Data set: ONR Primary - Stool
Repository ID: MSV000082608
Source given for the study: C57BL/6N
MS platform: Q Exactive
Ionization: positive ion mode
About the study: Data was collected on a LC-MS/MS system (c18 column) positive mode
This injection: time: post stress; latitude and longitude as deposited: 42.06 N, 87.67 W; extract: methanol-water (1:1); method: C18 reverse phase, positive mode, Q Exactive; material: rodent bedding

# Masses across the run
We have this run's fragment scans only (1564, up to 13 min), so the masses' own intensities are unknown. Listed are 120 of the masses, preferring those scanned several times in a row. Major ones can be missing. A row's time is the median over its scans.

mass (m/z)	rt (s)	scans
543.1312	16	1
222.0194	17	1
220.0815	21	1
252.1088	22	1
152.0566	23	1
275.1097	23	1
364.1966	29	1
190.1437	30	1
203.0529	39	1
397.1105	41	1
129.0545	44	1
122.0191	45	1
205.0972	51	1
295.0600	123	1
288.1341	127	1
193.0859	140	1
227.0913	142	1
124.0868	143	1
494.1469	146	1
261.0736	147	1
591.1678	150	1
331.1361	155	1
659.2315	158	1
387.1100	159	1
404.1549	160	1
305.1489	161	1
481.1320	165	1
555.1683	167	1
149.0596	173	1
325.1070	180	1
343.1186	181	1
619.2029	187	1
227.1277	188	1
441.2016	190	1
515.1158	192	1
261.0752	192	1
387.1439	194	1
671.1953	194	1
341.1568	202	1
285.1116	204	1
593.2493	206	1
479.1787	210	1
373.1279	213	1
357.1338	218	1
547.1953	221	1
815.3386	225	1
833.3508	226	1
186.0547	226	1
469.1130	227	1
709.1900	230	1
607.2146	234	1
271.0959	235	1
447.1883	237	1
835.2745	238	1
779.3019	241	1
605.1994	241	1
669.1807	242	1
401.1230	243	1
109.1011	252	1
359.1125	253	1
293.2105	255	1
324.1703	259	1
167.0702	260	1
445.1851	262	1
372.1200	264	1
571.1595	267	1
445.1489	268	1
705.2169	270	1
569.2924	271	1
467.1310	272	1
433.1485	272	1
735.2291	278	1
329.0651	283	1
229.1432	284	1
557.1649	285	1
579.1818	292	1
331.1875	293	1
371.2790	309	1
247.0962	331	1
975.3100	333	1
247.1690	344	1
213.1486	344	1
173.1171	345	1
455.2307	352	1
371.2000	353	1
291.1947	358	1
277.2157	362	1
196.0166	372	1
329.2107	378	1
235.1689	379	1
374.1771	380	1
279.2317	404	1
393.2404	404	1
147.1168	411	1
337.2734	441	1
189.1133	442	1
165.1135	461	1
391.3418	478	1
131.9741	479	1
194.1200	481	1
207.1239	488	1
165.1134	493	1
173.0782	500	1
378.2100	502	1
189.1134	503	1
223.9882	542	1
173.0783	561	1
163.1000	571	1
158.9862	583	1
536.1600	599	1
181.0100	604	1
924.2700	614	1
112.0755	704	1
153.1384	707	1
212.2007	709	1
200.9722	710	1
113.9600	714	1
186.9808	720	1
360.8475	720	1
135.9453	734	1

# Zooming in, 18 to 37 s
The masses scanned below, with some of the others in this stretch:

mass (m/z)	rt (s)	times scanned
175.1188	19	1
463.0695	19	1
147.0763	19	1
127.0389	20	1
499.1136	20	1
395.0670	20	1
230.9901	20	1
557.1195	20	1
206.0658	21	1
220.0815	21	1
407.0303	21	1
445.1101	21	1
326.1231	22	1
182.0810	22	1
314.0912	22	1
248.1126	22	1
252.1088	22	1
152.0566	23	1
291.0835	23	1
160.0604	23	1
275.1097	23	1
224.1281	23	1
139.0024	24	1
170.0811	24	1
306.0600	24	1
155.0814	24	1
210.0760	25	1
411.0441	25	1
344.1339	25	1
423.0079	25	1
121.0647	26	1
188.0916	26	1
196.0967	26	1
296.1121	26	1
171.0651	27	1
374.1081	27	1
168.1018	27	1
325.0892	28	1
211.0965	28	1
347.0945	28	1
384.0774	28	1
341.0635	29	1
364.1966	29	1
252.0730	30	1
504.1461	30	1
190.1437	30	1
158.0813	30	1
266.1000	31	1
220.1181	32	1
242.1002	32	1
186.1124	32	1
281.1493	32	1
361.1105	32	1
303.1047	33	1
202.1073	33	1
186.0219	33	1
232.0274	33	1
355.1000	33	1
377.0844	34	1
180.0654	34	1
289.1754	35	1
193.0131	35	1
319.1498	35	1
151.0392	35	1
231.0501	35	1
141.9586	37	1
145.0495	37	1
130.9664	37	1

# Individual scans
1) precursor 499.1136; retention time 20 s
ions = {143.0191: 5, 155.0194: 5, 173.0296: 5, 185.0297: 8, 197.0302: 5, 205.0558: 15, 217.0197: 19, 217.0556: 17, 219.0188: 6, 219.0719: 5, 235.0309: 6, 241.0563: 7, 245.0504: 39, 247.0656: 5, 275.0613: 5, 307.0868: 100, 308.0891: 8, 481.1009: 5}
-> Fragment formulas: 481.1009 C17H15F2N8O7+, 307.0868 C11H9F2N8O+, 205.0558 C5H9N4O5+. C17H17F2N8O8+ fits the precursor's mass; [M+H]+ of C17H16F2N8O8. Structure not assigned.

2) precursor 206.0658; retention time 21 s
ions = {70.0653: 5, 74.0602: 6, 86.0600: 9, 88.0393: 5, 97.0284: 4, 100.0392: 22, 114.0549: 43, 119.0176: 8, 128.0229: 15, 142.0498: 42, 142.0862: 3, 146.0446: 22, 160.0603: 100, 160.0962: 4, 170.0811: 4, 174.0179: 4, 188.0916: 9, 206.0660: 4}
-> Assigned product ions: 160.0603 C6H10NO4+, 114.0549 C5H8NO2+. Likely formula C7H11NO6 ([M+H]+, ion C7H12NO6+). (p = 0.95) Class: Carboxylic acids and derivatives.

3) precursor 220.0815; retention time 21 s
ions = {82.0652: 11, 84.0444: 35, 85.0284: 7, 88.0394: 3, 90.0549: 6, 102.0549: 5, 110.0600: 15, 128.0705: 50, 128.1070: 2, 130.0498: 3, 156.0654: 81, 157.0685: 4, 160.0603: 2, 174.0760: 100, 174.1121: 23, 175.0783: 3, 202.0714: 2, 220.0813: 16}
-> Assigned ions: 174.0760 C7H12NO4+, 156.0654 C7H10NO3+, 128.0705 C6H10NO2+, 84.0444 C4H6NO+. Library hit: CC(NC(CCC(=O)O)C(=O)O)C(=O)O; C8H13NO6; [M+H]+.

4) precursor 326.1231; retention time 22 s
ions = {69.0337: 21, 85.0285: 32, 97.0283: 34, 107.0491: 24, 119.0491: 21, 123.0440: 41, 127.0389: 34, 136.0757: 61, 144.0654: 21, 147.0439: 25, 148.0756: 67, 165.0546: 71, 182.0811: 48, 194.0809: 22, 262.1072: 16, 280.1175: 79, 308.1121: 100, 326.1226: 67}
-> Ion formula C15H20NO7+; adduct and structure open. (p = 1.00) Class: Carboxylic acids and derivatives.

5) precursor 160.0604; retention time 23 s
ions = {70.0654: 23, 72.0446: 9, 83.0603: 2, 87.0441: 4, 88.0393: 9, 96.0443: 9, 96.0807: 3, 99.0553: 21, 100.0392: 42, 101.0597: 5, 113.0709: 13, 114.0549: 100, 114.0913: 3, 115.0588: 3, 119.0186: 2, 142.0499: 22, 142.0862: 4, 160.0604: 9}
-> Assigned product ions: 114.0549 C5H8NO2+, 100.0392 C4H6NO2+. Ion formula C6H10NO4+; adduct and structure open. (p = 0.99) Class: Carboxylic acids and derivatives.

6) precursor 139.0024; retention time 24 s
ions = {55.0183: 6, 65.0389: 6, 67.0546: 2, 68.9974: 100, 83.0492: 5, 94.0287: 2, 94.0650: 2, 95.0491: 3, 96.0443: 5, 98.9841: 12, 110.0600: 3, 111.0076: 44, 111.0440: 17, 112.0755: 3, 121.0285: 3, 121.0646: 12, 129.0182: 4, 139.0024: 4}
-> Ion formula C6H3O4+; adduct and structure open. (p = 0.99).
Candidates for C6H4O5 [M+H-H2O]+, with the chance of each: 4-hydroxy-6-oxopyran-3-carboxylic acid, O=C(O)c1coc(=O)cc1O 0.12; 2-hydroxy-6-oxopyran-4-carboxylic acid, O=C(O)c1cc(O)oc(=O)c1 0.09; 4-hydroxy-6-oxopyran-2-carboxylic acid, O=C(O)c1cc(O)cc(=O)o1 0.08; other 0.71

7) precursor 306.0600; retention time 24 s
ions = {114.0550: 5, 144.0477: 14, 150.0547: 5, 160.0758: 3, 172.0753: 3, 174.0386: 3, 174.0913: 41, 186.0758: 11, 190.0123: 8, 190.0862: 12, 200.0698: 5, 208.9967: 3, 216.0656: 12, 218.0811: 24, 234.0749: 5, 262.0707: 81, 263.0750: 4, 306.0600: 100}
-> Fragments: 262.0707 C13H12NO5+, 174.0913 C11H12NO+. Best formula C14H11NO7 as [M+H]+; not identified further.

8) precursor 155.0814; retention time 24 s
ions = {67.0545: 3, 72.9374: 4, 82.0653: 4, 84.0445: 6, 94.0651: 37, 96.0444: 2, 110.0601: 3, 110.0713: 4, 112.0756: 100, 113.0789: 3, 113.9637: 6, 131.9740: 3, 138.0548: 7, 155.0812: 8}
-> Assigned ions: 112.0756 C6H10NO+, 94.0651 C6H8N+. Likely formula C7H10N2O2 ([M+H]+, ion C7H11N2O2+). (p = 0.80)

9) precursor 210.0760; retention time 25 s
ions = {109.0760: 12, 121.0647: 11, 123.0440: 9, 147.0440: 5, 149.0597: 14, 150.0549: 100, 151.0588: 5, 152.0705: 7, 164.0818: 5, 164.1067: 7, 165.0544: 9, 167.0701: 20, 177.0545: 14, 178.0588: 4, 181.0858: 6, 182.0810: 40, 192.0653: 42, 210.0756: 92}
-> Likely formula C10H11NO4 ([M+H]+, ion C10H12NO4+). (p = 0.84)

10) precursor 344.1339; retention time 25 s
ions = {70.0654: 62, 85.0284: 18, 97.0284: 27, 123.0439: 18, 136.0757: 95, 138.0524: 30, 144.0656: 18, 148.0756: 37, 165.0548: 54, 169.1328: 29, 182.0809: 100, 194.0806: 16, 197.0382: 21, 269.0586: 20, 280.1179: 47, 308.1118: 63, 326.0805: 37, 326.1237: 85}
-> Neutral losses: H2O to 326.1237, 2 H2O to 308.1118, CH2O2 + H2O to 280.1179, C6H10O5 to 182.0809. [M+H]+ of C15H21NO8; probably N-Fructosyl tyrosine, O=C(O)C(Cc1ccc(O)cc1)NCC1(O)OC(CO)C(O)C1O or a near isomer. (p = 0.83). Class: Carboxylic acids and derivatives.
Candidates for C15H21NO8 [M+H]+, with the chance of each: N-Fructosyl tyrosine, O=C(O)C(Cc1ccc(O)cc1)NCC1(O)OC(CO)C(O)C1O 0.39; N-(1-deoxy-fructopyranos-1-yl)-tyrosine betaine, O=C(O)C(Cc1ccc(O)cc1)NCC1(O)OCC(O)C(O)C1O 0.19; O=C(O)C(Cc1ccc(O)cc1)NC1(CO)OC(CO)C(O)C1O 0.05; O=C(O)C(Cc1ccc(O)cc1)NCC(=O)C(O)C(O)C(O)CO 0.04; NC(Cc1ccc(O)cc1)C(=O)OCC1(O)OC(CO)C(O)C1O 0.03; other 0.30

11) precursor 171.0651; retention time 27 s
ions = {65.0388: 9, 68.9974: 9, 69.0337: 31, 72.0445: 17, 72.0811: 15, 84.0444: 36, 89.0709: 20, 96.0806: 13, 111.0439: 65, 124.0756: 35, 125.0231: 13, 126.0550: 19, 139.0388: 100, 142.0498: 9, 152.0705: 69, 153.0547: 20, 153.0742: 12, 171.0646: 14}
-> Neutral losses: H2O to 153.0547, CH4O to 139.0388, C2H6O to 125.0231, C2H4O2 to 111.0439. Likely formula C8H10O4 ([M+H]+, ion C8H11O4+).

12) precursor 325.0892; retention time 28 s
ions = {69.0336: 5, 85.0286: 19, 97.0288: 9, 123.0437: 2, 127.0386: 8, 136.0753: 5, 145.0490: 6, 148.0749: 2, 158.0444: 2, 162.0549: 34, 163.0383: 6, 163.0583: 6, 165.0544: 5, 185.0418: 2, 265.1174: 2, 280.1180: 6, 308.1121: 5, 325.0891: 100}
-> By mass alone: 136.0753 C8H10NO+, 127.0386 C6H7O3+, 97.0288 C5H5O2+, 85.0286 C4H5O2+, 69.0336 C4H5O+. Possible markers: 136.0753 (tyrosine immonium).

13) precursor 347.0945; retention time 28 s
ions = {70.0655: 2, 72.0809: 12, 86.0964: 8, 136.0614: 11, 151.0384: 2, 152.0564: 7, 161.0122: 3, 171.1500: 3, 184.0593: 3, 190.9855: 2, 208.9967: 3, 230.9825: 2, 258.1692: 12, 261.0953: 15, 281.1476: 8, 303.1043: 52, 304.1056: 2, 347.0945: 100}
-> Neutral losses: CO2 to 303.1043, C3H2O3 to 261.0953. By mass alone: 136.0614 C5H6N5+, 86.0964 C5H12N+, 72.0809 C4H10N+. Possible markers: 136.0614 (protonated adenine), 86.0964 (leucine or isoleucine immonium).

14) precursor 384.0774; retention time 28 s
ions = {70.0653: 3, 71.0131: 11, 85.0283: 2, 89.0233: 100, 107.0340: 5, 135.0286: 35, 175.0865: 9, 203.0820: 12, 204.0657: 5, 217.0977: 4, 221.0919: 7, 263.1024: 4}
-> By mass alone: 89.0233 C3H5O3+, 71.0131 C3H3O2+.

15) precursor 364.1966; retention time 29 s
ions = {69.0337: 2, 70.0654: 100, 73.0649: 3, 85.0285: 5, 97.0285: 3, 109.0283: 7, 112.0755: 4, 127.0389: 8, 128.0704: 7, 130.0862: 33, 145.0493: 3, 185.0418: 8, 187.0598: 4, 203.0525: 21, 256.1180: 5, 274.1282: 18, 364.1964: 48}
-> By mass alone: 130.0862 C6H12NO2+, 128.0704 C6H10NO2+, 127.0389 C6H7O3+, 109.0283 C6H5O2+, 70.0654 C4H8N+. Possible markers: 70.0654 (proline immonium). Candidate ion formulas, none certain: C16H30NO8+, score 0.57.

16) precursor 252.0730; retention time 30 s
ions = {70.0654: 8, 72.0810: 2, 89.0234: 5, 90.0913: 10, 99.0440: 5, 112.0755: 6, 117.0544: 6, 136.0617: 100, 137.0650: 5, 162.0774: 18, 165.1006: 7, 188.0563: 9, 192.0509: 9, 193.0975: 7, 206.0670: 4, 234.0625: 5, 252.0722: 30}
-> Likely formula C9H9N5O4 ([M+H]+, ion C9H10N5O4+). (p = 0.95).
Candidates for C9H9N5O4 [M+H]+, with the chance of each: 2-(6-aminopurin-9-yl)butanedioic acid, Nc1ncnc2c1ncn2C(CC(=O)O)C(=O)O 0.43; 2-(9H-purin-6-ylamino)butanedioic acid, O=C(O)CC(Nc1ncnc2[nH]cnc12)C(=O)O 0.33; other 0.24

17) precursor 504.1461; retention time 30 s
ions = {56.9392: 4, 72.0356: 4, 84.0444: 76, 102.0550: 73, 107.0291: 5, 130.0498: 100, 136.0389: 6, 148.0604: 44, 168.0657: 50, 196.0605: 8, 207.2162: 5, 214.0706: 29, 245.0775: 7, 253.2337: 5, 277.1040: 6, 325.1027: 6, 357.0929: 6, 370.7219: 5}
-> Likely formula C19H25N3O13 ([M+H]+, ion C19H26N3O13+). (p = 0.84). Class: Carboxylic acids and derivatives.
Candidates for C19H25N3O13 [M+H]+, with the chance of each: O=C(O)C=CC(=O)NC(CCC(=O)NC(CCC(=O)NC(CCC(=O)O)C(=O)O)C(=O)O)C(=O)O (in silico) 0.18; other 0.82

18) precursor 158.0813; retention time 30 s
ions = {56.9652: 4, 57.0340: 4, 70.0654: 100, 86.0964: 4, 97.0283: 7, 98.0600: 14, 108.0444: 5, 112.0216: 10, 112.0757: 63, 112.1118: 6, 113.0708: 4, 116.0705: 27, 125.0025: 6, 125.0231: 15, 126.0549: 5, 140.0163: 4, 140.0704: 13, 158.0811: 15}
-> Neutral losses: H2O to 140.0704, C2H2O to 116.0705, CH2O2 to 112.0757, C2H4O2 to 98.0600. Assigned product ions: 112.0757 C6H10NO+, 70.0654 C4H8N+. Tentatively N-acetylproline, CC(=O)N1CCCC1C(=O)O or a related isomer (C7H11NO3, [M+H]+). (p = 0.52).
Candidates for C7H11NO3 [M+H]+, with the chance of each: N-acetylproline, CC(=O)N1CCCC1C(=O)O 0.46; other 0.54

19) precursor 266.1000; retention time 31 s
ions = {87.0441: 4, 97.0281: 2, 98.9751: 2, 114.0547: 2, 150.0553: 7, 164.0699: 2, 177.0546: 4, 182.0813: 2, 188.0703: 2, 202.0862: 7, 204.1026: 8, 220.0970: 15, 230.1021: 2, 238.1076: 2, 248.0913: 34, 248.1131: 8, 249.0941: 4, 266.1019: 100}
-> Assigned product ions: 248.0913 C13H14NO4+, 220.0970 C12H14NO3+, 204.1026 C12H14NO2+, 202.0862 C12H12NO2+, 150.0553 C8H8NO2+, 87.0441 C4H7O2+. Likely formula C13H15NO5 ([M+H]+, ion C13H16NO5+). (p = 0.72)

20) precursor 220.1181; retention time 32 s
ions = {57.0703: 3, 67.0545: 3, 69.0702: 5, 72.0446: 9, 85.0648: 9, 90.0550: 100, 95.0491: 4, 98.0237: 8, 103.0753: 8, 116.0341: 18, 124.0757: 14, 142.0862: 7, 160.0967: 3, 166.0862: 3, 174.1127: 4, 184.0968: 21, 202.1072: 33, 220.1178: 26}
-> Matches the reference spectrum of pantothenic acid. Formula C9H17NO5, ion [M+H]+, structure CC(C)(CO)C(O)C(=O)NCCC(=O)O. Compound class: Organic oxygen compounds / Organooxygen compounds.

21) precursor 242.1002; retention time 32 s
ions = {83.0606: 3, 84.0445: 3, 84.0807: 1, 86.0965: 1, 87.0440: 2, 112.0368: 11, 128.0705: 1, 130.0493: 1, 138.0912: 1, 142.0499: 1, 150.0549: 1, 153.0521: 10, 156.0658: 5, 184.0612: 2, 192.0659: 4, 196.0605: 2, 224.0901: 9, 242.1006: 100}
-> Appears at about the same time as scan 20, and together they fit one molecule, C9H17NO5, as [M+H]+ there and [M+Na]+ here. Neutral losses: H2O to 224.0901. [M+Na]+ of C9H17NO5, probably pantothenic acid, CC(C)(CO)C(O)C(=O)NCCC(=O)O. (p = 0.80).
Candidates for C9H17NO5 [M+Na]+, with the chance of each: pantothenic acid, CC(C)(CO)C(O)C(=O)NCCC(=O)O 0.80; other 0.20

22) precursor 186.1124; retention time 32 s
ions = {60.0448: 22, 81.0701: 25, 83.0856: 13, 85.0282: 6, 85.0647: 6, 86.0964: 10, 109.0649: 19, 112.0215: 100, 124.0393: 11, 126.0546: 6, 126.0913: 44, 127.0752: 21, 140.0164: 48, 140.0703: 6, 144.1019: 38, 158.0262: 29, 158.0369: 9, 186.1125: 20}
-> Neutral losses: C2H2O to 144.1019, C2H4O2 to 126.0913. Fragments: 144.1019 C7H14NO2+, 127.0752 C7H11O2+, 126.0913 C7H12NO+, 109.0649 C7H9O+, 81.0701 C6H9+, 60.0448 C2H6NO+. Ion formula C9H16NO3+; adduct and structure open. (p = 0.99)

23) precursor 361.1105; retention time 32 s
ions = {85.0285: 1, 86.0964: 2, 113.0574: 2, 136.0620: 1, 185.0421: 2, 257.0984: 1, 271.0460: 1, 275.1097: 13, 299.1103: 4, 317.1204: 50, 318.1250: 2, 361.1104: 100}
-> Assigned product ions: 317.1204 C12H22NaO8+, 299.1103 C12H20NaO7+, 275.1097 C10H20NaO7+. Likely formula C13H22O10 ([M+Na]+, ion C13H22NaO10+). (p = 0.96)

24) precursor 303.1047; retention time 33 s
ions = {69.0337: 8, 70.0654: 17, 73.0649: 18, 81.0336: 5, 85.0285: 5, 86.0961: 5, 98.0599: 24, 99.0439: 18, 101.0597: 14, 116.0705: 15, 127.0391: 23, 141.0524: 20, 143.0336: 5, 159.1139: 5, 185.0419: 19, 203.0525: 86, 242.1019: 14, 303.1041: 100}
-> Neutral losses: C6H10O5 to 141.0524. By mass alone: 127.0391 C6H7O3+, 99.0439 C5H7O2+, 98.0599 C5H8NO+, 73.0649 C4H9O+, 70.0654 C4H8N+. Possible markers: 70.0654 (proline immonium).

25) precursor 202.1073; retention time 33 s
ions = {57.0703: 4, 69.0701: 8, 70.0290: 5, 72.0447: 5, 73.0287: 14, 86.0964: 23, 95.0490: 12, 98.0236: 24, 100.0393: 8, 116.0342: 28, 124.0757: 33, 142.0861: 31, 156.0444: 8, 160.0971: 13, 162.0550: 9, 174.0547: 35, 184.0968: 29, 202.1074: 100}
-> Elutes with scan 20, and together they fit one molecule, C9H17NO5, as [M+H]+ there and [M+H-H2O]+ here. Neutral losses: H2O to 184.0968, C2H2O to 160.0971, C2H4O2 to 142.0861. [M+H-H2O]+ of C9H17NO5, probably pantothenic acid, CC(C)(CO)C(O)C(=O)NCCC(=O)O. (p = 0.89). Class: Organooxygen compounds.
Candidates for C9H17NO5 [M+H-H2O]+, with the chance of each: pantothenic acid, CC(C)(CO)C(O)C(=O)NCCC(=O)O 0.89; other 0.11

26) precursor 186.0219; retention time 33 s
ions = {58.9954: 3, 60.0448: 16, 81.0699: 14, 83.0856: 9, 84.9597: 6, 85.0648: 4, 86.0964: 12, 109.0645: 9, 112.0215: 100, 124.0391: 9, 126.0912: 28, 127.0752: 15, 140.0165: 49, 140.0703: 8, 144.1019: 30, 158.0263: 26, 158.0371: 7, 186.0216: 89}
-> Peaks explained: 158.0263 C6H8NO2S+, 140.0165 C6H6NOS+, 124.0391 C6H6NO2+, 112.0215 C5H6NS+. Likely formula C7H7NO3S ([M+H]+, ion C7H8NO3S+). (p = 0.90)

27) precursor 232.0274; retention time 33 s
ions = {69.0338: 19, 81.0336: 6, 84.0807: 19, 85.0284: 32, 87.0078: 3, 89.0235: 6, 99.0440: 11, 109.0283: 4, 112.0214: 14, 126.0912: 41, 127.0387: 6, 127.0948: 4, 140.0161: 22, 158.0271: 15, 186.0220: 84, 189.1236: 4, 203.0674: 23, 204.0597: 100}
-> Neutral losses: CH2O2 to 186.0220, C2H2O3 to 158.0271. Best ion formula, uncertain: C8H10NO5S+. (p = 0.55).
Candidates for C8H9NO5S [M+H]+, with the chance of each: O=C(O)C1CSC2(C(=O)O)CCC(=O)N12 0.12; other 0.88

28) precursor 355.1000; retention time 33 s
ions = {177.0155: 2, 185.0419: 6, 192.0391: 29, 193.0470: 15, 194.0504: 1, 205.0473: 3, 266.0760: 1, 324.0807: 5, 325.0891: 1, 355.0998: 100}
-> Neutral losses: C6H10O5 to 193.0470. Tentatively Leonuriside A, COc1cc(O)cc(OC)c1OC1OC(CO)C(O)C(O)C1O or a related isomer (C14H20O9, [M+Na]+). (p = 0.52). Class: Organooxygen compounds.
Candidates for C14H20O9 [M+Na]+, with the chance of each: Leonuriside A, COc1cc(O)cc(OC)c1OC1OC(CO)C(O)C(O)C1O 0.32; Koaburaside, COc1cc(OC2OC(CO)C(O)C(O)C2O)cc(OC)c1O 0.16; other 0.52

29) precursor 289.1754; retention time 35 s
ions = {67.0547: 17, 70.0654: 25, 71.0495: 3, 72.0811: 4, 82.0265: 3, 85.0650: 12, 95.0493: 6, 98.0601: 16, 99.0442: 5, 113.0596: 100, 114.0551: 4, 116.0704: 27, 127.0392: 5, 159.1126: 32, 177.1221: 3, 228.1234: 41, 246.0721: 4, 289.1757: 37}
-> Assigned ions: 228.1234 C11H18NO4+, 159.1126 C7H15N2O2+, 116.0704 C5H10NO2+, 113.0596 C6H9O2+. Ion formula C13H25N2O5+; adduct and structure open. (p = 0.93). Class: Carboxylic acids and derivatives.
Candidates for C13H24N2O5 [M+H]+, with the chance of each: CC(=CC(=O)NCCCC(C(=O)O)[N+](C)(C)[O-])CCO (in silico) 0.11; CC(=CC(=O)N(O)CCCC(C(=O)O)N(C)C)CCO (in silico) 0.04; other 0.85

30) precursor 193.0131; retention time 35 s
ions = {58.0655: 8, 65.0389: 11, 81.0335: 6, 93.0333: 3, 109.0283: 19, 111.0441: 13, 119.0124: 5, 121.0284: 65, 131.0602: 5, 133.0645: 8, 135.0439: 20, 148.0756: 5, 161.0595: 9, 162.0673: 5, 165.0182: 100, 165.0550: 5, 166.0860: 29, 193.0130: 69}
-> Neutral losses: CO to 165.0182. Likely formula C9H4O5 ([M+H]+, ion C9H5O5+). (p = 0.75).
Candidates for C9H4O5 [M+H]+, with the chance of each: Trimellitic anhydride, O=C(O)c1ccc2c(c1)C(=O)OC2=O 0.10; 3H-furo[3,4-f][1,2]benzodioxole-5,7-dione, O=C1OC(=O)c2cc3c(cc21)COO3 0.08; 4-hydroxycyclohepta[c]furan-1,3,5-trione, O=C1OC(=O)c2c1cccc(=O)c2O 0.04; 2-hydroxy-5,6-dioxo-1-benzofuran-3-carbaldehyde, O=Cc1c(O)oc2c1=CC(=O)C(=O)C=2 0.03; other 0.75

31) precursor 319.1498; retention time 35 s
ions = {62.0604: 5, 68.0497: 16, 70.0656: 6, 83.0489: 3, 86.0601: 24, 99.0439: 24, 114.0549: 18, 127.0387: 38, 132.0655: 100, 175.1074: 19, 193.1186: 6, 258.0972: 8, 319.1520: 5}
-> Likely formula C13H22N2O7 ([M+H]+, ion C13H23N2O7+). (p = 0.74).
Candidates for C13H22N2O7 [M+H]+, with the chance of each: CC(=CC(=O)N(O)CCCC(C(=O)O)[N+](C)(C)[O-])CC(=O)O (in silico) 0.18; other 0.82

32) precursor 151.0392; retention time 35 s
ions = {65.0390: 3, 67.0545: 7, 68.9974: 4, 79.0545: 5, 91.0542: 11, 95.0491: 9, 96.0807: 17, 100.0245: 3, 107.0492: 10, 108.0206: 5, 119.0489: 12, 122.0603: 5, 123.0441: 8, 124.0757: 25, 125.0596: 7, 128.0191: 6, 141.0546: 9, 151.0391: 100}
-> Neutral losses: CO to 123.0441, CO2 to 107.0492, C3H2O3 to 65.0390. Fragment formulas: 123.0441 C7H7O2+, 107.0492 C7H7O+, 95.0491 C6H7O+, 79.0545 C6H7+, 68.9974 C3HO2+, 67.0545 C5H7+. Best ion formula, uncertain: C8H7O3+.

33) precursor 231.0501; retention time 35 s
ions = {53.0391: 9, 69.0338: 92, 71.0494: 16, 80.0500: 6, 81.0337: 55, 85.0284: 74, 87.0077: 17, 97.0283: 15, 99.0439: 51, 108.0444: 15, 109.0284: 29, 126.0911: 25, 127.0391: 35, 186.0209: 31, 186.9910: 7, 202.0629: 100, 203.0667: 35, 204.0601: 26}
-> Ion formula C9H11O7+; adduct and structure open. (p = 0.99).
Candidates, with the chance of each: O=C(O)CC(=O)OCC1OC(O)C(O)C(O)C1O as [M+H-2H2O]+ 0.44; O=C1CC(=O)OC2C(O)C(O)OC(CO1)C2O as [M+H-H2O]+ 0.05; other 0.51

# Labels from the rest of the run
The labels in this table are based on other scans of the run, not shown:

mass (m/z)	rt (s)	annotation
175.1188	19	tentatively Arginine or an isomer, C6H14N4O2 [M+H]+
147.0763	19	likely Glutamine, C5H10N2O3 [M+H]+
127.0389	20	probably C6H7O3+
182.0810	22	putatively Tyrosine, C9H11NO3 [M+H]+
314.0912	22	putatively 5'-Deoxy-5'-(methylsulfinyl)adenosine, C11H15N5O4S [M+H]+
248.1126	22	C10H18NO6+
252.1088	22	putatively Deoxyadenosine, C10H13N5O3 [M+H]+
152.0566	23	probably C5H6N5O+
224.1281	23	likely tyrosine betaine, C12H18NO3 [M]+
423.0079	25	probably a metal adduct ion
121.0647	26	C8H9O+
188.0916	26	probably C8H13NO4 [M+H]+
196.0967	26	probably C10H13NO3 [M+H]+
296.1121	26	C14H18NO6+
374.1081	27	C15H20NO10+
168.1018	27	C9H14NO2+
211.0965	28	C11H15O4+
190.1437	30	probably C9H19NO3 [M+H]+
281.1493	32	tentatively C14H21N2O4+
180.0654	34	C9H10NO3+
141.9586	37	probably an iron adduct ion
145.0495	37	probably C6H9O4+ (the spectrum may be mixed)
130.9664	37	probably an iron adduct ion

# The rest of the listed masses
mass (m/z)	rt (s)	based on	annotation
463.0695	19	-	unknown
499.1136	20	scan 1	probably C17H16F2N8O8 [M+H]+
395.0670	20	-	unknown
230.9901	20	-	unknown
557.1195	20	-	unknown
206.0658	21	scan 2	probably C7H11NO6 [M+H]+
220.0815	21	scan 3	putatively CC(NC(CCC(=O)O)C(=O)O)C(=O)O, C8H13NO6 [M+H]+
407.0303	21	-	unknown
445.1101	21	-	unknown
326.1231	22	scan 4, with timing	probably [M+H-H2O]+ of the molecule that gives 344.1339 (likely N-Fructosyl tyrosine or an isomer)
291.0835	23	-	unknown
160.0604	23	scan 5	C6H10NO4+
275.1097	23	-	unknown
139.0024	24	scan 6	C6H3O4+
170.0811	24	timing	probably [M+H-H2O]+ of the molecule that gives 188.0916 (C8H13NO4)
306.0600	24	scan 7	probably C14H11NO7 [M+H]+
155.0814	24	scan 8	probably C7H10N2O2 [M+H]+
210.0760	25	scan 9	probably C10H11NO4 [M+H]+
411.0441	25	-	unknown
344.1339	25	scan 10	likely N-Fructosyl tyrosine or an isomer, C15H21NO8 [M+H]+
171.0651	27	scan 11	probably C8H10O4 [M+H]+
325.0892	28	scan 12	unknown
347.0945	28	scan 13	unknown
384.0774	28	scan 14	unknown
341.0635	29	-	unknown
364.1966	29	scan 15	unknown
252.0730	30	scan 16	probably C9H9N5O4 [M+H]+
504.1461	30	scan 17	probably C19H25N3O13 [M+H]+
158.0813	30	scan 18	tentatively N-acetylproline or an isomer, C7H11NO3 [M+H]+
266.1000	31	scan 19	probably C13H15NO5 [M+H]+
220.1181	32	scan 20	putatively pantothenic acid, C9H17NO5 [M+H]+
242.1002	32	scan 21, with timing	probably [M+Na]+ of the molecule that gives 220.1181 (putatively pantothenic acid)
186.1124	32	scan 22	C9H16NO3+
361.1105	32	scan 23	probably C13H22O10 [M+Na]+
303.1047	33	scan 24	unknown
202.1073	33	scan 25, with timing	probably [M+H-H2O]+ of the molecule that gives 220.1181 (putatively pantothenic acid)
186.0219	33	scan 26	probably C7H7NO3S [M+H]+
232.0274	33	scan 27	tentatively C8H10NO5S+
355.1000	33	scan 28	tentatively Leonuriside A or an isomer, C14H20O9 [M+Na]+
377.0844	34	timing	probably [M+K]+ of the molecule that gives 361.1105 (C13H22O10)
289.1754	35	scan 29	C13H25N2O5+
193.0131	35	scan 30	probably C9H4O5 [M+H]+
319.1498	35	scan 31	probably C13H22N2O7 [M+H]+
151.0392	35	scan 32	tentatively C8H7O3+
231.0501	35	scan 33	C9H11O7+

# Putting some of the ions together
- At 25 s, 2 masses probably come from one molecule, likely N-Fructosyl tyrosine or an isomer (C15H21NO8): 344.1339 [M+H]+ and 326.1231 [M+H-H2O]+.
- At 26 s, 2 masses probably come from one molecule, C8H13NO4: 188.0916 [M+H]+ and 170.0811 [M+H-H2O]+.
- At 32 s, 3 masses probably come from one molecule, putatively pantothenic acid (C9H17NO5): 220.1181 [M+H]+, 242.1002 [M+Na]+ and 202.1073 [M+H-H2O]+.
- At 32 s, 2 masses probably come from one molecule, C13H22O10: 361.1105 [M+Na]+ and 377.0844 [M+K]+.